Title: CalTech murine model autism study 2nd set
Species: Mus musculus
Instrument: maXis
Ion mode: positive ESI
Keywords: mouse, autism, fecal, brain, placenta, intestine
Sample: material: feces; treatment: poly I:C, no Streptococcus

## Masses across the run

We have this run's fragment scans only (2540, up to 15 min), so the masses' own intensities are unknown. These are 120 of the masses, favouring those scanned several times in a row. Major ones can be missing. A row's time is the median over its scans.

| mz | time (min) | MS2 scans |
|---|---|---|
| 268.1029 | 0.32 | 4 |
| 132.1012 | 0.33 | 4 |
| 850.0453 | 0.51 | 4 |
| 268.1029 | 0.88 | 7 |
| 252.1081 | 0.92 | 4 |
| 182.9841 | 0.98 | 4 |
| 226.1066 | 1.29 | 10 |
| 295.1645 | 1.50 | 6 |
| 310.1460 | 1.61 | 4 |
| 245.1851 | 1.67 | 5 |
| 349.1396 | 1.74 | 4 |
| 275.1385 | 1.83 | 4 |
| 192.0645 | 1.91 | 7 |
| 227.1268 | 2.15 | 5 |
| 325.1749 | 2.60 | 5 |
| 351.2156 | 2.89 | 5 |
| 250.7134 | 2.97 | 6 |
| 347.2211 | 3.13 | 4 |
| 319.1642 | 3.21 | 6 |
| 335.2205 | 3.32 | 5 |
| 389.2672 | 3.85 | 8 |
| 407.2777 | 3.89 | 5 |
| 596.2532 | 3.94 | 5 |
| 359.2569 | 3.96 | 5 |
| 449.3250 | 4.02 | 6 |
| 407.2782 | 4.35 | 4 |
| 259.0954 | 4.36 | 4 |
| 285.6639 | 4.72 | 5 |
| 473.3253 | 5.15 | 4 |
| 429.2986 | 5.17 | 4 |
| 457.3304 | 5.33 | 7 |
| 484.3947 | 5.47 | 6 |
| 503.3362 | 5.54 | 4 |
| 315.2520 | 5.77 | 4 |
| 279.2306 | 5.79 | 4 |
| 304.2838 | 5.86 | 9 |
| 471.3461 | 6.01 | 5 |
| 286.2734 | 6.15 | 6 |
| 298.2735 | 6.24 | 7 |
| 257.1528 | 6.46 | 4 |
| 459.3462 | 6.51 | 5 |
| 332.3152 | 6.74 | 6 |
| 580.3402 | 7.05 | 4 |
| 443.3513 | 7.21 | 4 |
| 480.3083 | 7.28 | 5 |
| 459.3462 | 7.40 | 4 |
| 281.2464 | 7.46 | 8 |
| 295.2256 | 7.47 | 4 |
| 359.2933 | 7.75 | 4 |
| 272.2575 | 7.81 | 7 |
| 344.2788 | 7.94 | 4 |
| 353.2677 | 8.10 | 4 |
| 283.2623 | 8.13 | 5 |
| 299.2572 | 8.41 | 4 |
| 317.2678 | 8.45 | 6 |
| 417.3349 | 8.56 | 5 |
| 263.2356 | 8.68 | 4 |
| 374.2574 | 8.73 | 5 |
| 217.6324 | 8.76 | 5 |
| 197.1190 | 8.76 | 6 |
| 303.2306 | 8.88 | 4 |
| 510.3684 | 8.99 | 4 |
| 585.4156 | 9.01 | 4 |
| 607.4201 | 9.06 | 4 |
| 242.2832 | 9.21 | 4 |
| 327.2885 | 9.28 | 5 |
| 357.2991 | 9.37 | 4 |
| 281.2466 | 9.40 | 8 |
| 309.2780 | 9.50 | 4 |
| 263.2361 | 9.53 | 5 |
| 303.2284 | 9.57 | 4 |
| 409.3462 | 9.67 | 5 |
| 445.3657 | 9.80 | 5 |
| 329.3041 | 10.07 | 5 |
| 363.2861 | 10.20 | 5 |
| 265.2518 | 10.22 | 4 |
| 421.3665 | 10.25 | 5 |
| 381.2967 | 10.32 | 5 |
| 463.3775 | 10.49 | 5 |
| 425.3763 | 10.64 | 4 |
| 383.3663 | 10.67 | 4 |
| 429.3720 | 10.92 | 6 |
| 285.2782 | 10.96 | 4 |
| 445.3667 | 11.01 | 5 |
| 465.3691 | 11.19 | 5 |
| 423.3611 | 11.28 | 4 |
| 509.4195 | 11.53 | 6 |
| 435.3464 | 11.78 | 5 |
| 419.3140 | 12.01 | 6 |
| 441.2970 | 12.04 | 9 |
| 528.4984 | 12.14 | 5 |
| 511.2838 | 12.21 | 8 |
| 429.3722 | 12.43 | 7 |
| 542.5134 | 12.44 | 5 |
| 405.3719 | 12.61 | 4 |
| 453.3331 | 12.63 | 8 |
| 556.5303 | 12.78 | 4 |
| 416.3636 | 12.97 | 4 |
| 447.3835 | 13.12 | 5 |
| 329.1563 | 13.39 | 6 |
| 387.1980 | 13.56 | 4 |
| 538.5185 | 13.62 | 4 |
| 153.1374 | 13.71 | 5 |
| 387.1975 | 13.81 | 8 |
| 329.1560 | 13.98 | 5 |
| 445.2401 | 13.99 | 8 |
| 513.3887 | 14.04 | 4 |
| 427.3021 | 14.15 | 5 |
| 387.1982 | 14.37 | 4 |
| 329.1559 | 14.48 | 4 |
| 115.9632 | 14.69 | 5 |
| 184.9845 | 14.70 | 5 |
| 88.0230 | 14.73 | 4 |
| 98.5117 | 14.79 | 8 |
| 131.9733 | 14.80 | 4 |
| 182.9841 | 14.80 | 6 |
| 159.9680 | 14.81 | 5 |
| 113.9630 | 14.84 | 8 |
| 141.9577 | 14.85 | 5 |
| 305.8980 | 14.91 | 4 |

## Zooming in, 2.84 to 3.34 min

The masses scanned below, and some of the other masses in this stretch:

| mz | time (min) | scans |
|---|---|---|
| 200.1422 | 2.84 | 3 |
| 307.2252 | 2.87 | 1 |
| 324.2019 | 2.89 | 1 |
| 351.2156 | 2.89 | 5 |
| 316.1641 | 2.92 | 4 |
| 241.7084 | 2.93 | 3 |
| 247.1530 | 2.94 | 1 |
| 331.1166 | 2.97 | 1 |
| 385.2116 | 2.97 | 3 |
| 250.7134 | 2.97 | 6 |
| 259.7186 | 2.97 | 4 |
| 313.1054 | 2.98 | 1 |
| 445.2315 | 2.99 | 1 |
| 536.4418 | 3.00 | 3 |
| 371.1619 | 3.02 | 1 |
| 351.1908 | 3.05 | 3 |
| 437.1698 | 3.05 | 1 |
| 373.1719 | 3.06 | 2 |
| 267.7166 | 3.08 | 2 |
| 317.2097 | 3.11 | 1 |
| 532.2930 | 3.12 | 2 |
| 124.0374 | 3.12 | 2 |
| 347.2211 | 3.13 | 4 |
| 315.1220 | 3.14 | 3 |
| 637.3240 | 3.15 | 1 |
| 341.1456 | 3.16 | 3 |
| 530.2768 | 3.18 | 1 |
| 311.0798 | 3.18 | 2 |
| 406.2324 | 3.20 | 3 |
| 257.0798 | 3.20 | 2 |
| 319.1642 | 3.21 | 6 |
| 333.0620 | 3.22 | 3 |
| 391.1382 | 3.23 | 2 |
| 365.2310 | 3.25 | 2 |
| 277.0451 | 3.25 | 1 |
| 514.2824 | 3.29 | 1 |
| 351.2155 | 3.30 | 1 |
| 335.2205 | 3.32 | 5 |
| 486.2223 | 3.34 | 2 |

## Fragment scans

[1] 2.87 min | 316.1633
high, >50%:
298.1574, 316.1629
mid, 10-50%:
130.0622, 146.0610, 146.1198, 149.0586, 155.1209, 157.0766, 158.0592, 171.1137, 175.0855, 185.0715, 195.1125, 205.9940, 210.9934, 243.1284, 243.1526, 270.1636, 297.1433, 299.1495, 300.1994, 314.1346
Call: Tentative composition C17H22N3O3+. This scan alone may not settle the call.

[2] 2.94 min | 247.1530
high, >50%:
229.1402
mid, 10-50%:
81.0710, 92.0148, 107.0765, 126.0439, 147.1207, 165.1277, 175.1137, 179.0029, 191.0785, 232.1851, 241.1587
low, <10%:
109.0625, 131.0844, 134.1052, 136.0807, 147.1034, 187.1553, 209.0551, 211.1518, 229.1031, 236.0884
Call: Tentative composition C12H23O5+. This scan alone may not settle the call.

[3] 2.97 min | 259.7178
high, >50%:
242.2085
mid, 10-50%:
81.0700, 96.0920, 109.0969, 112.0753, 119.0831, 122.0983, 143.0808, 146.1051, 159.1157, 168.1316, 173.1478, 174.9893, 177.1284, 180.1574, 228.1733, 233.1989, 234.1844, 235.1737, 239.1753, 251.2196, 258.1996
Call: No formula scored well. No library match.

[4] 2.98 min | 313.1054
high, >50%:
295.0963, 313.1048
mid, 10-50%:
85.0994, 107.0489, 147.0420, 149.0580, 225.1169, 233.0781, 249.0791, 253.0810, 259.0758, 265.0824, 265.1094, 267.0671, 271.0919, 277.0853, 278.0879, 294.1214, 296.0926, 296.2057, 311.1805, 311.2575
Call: Tentative composition C18H17O5+. Some main peaks are unassigned, so the spectrum may be mixed.

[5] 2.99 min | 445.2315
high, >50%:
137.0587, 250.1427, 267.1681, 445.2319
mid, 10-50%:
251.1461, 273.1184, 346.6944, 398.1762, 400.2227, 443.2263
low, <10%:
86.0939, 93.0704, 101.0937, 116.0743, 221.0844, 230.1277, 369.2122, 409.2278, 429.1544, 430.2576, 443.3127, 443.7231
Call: C24H33N2O6+; most likely C24H32N2O6 as [M+H]+. No structure assigned.
Chance of each structure for C24H32N2O6 [M+H]+:
0.38 JBIR-94, COc1cc(CCC(=O)NCCCCNC(=O)CCc2ccc(O)c(OC)c2)ccc1O
0.62 none of these
Fragment ions:
93.0704: C7H9+
137.0587: C8H9O2+
250.1427: C14H20NO3+
267.1681: C14H23N2O3+
273.1184: C12H19NO6+•
445.2319: C24H33N2O6+ (precursor)

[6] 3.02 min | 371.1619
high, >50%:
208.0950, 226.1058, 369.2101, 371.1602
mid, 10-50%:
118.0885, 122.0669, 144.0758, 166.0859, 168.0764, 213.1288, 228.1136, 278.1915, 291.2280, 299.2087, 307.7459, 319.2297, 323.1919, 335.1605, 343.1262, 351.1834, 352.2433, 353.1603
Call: Fragments with one fitting formula: 166.0859 C9H12NO2+, 144.0758 C5H10N3O2+. No formula scored well. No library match.

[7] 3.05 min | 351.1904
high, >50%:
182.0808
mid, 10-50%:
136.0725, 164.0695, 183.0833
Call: C18H27N2O5+; most likely C18H26N2O5 as [M+H]+. No structure assigned. This scan alone may not settle the call.
Fragment ions:
164.0695: C9H10NO2+
182.0808: C9H12NO3+

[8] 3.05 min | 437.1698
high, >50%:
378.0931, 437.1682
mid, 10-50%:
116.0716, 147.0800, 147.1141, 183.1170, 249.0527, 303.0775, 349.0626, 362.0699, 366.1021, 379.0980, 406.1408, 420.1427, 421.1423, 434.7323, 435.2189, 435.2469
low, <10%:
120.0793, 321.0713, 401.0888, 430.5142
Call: Losses from the precursor: NH3 to 420.1427. Candidate ion formulas, none certain: C16H29N4O8S+, score 0.12. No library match.

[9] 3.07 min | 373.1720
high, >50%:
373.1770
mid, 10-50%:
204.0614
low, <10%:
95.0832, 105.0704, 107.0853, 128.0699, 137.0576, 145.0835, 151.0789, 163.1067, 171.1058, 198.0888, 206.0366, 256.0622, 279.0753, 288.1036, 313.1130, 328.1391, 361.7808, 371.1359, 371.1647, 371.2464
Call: Elutes with scan 7, and the two masses fit one molecule, C18H26N2O5, as [M+H]+ there and [M+Na]+ here. Without that clue: Fragments with one fitting formula: 163.1067 C6H15N2O3+, 128.0699 C6H10NO2+, 107.0853 C8H11+. No formula scored well. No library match.

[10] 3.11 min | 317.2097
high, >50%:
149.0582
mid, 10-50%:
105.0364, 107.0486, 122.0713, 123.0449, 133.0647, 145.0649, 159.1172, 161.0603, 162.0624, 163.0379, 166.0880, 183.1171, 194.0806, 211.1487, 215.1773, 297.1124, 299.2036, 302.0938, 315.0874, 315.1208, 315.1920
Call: Tentative composition C20H29O3+.

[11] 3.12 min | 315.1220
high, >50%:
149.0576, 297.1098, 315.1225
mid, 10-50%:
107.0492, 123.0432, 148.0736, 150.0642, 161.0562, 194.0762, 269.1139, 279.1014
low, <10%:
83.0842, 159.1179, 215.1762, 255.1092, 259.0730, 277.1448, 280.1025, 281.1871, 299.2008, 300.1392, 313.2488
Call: C18H19O5+; most likely C18H18O5 as [M+H]+. No structure assigned.

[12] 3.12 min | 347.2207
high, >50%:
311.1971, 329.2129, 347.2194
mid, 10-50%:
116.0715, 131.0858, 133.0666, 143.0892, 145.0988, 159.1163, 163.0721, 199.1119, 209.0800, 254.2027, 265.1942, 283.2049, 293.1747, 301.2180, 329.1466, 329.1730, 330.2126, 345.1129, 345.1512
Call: The ion is C21H31O4+.

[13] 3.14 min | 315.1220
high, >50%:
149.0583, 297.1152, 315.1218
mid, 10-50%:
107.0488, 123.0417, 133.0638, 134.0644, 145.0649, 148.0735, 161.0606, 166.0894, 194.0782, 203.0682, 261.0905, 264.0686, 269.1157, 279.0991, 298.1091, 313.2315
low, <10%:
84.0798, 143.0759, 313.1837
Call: C18H19O5+; most likely C18H18O5 as [M+H]+. No structure assigned.

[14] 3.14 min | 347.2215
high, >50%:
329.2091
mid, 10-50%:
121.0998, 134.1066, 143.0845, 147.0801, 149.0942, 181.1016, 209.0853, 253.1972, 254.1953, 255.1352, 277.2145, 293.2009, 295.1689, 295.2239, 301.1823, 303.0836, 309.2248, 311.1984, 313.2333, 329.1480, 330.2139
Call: The ion is C21H31O4+.

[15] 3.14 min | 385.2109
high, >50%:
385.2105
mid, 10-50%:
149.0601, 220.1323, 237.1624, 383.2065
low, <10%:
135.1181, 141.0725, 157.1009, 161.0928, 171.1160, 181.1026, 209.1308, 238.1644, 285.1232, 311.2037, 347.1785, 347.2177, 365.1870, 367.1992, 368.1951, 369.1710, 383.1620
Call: Tentative composition C22H29N2O4+.

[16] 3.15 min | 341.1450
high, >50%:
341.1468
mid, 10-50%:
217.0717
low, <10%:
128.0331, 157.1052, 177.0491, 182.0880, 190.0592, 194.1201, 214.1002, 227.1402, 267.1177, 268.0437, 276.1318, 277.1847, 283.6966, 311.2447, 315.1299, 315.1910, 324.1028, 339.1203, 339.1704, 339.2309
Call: The ion is C17H22N2NaO4+. This ion alone may not settle the call.

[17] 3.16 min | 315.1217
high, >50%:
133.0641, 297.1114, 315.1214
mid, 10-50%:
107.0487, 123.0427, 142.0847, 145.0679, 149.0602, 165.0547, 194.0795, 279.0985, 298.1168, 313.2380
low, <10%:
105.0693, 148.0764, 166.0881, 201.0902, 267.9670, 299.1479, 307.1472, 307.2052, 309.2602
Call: C18H19O5+; most likely C18H18O5 as [M+H]+. No structure assigned. Class: Furanoid lignans.
Chance of each structure for C18H18O5 [M+H]+:
0.16 5-Hydroxyenterolactone, O=C1OCC(Cc2cccc(O)c2)C1Cc1cc(O)cc(O)c1
0.13 6-Hydroxyenterolactone, O=C1OCC(Cc2cccc(O)c2)C1Cc1cc(O)ccc1O
0.08 2'-Hydroxyenterolactone, O=C1OCC(Cc2cccc(O)c2O)C1Cc1cccc(O)c1
0.04 2-Hydroxyenterolactone, O=C1OCC(Cc2cccc(O)c2)C1Cc1cccc(O)c1O
0.03 6'-Hydroxyenterolactone, O=C1OCC(Cc2cc(O)ccc2O)C1Cc1cccc(O)c1
0.56 none of these
Fragment ions:
105.0693: C8H9+
107.0487: C7H7O+
123.0427: C7H7O2+
133.0641: C9H9O+
165.0547: C9H9O3+
201.0902: C13H13O2+
297.1114: C18H17O4+ (H2O lost)
315.1214: C18H19O5+ (precursor)

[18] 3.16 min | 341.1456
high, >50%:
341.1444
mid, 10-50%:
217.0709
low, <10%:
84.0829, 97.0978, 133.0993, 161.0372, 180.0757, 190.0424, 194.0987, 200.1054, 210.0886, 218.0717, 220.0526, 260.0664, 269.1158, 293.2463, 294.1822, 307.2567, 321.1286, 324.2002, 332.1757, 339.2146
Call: The ion is C17H22N2NaO4+. This ion alone may not settle the call.

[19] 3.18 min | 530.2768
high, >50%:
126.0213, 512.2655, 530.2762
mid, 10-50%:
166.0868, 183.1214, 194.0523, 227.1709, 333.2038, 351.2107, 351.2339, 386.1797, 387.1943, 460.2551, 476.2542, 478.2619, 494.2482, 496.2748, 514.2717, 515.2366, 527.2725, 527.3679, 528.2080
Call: Tentative composition C26H44NO8S+.

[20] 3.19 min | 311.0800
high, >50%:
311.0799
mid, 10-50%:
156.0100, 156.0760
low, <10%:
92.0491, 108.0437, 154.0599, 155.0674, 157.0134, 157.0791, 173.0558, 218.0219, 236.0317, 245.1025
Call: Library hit: Sulfadimethoxine; C12H14N4O4S; [M+H]+; COc1cc(NS(=O)(=O)c2ccc(N)cc2)nc(OC)n1. The spectrum does not separate it from Sulfadoxine (COc1ncnc(NS(=O)(=O)c2ccc(N)cc2)c1OC). Belongs to Benzenoids / Benzene and substituted derivatives.
Fragment ions:
92.0491: C6H6N+
108.0437: C6H6NO+
154.0599: C6H8N3O2+
156.0100: C6H6NO2S+
156.0760: C6H10N3O2+
173.0558: C6H9N2O4+
218.0219: C6H8N3O4S+ (C6H7N lost)
245.1025: C12H13N4O2+ (H2O2S lost)
311.0799: C12H15N4O4S+ (precursor)

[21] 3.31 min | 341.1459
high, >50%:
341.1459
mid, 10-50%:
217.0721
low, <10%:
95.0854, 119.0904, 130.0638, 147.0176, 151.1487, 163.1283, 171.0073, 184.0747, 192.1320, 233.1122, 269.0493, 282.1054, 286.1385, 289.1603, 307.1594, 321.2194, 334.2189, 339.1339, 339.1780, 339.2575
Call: Fragments with one fitting formula: 130.0638 C9H8N+, 95.0854 C7H11+. No formula scored well. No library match.

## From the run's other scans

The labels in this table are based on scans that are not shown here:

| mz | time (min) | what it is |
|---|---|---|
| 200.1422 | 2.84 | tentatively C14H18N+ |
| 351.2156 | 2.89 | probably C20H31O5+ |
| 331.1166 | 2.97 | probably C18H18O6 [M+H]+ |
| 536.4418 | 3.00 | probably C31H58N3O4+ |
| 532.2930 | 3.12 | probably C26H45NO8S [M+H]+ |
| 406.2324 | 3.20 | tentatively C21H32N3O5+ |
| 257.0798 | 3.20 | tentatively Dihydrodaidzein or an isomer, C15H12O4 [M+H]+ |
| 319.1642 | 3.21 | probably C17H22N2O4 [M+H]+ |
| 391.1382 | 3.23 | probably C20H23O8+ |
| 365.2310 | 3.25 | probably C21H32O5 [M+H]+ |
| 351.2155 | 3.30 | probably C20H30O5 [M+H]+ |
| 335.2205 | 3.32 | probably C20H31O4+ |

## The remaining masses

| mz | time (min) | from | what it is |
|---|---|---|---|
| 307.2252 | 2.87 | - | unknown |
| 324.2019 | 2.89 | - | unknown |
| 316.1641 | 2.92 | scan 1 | tentatively C17H22N3O3+ |
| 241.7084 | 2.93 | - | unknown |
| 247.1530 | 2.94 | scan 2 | tentatively C12H23O5+ |
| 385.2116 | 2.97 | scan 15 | tentatively C22H29N2O4+ |
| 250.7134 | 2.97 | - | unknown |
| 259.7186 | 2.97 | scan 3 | unknown |
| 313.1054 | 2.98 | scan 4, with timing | probably [M+H-H2O]+ of the molecule that gives 331.1166 (C18H18O6) |
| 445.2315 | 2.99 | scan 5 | probably C24H32N2O6 [M+H]+ |
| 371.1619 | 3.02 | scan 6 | unknown |
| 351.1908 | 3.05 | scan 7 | probably C18H26N2O5 [M+H]+ |
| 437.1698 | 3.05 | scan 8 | unknown |
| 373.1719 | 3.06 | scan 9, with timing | probably [M+Na]+ of the molecule that gives 351.1908 (C18H26N2O5) |
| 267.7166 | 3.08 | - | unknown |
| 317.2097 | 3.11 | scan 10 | tentatively C20H29O3+ |
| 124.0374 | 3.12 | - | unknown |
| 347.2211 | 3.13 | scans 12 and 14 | probably C21H31O4+ |
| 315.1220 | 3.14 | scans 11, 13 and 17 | probably C18H18O5 [M+H]+ |
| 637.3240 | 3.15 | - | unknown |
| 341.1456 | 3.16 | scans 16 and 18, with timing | probably [M+Na]+ of the molecule that gives 319.1642 (C17H22N2O4) |
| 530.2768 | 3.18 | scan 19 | tentatively C26H44NO8S+ |
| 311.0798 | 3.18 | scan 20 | putatively Sulfadimethoxine or an isomer, C12H14N4O4S [M+H]+, often an added standard |
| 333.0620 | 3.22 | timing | probably [M+Na]+ of the molecule that gives 311.0798 (putatively Sulfadimethoxine or an isomer), often an added standard |
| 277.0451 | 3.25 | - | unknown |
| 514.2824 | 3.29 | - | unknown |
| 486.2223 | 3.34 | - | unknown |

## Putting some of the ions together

- At 2.97 min, 2 masses probably come from one molecule, C18H18O6: 331.1166 [M+H]+ and 313.1054 [M+H-H2O]+.
- At 3.05 min, 2 masses probably come from one molecule, C18H26N2O5: 351.1908 [M+H]+ and 373.1719 [M+Na]+.
- At 3.18 min, 2 masses probably come from one molecule, putatively Sulfadimethoxine or an isomer (C12H14N4O4S), often an added standard: 311.0798 [M+H]+ and 333.0620 [M+Na]+.
- At 3.21 min, 2 masses probably come from one molecule, C17H22N2O4: 319.1642 [M+H]+ and 341.1456 [M+Na]+.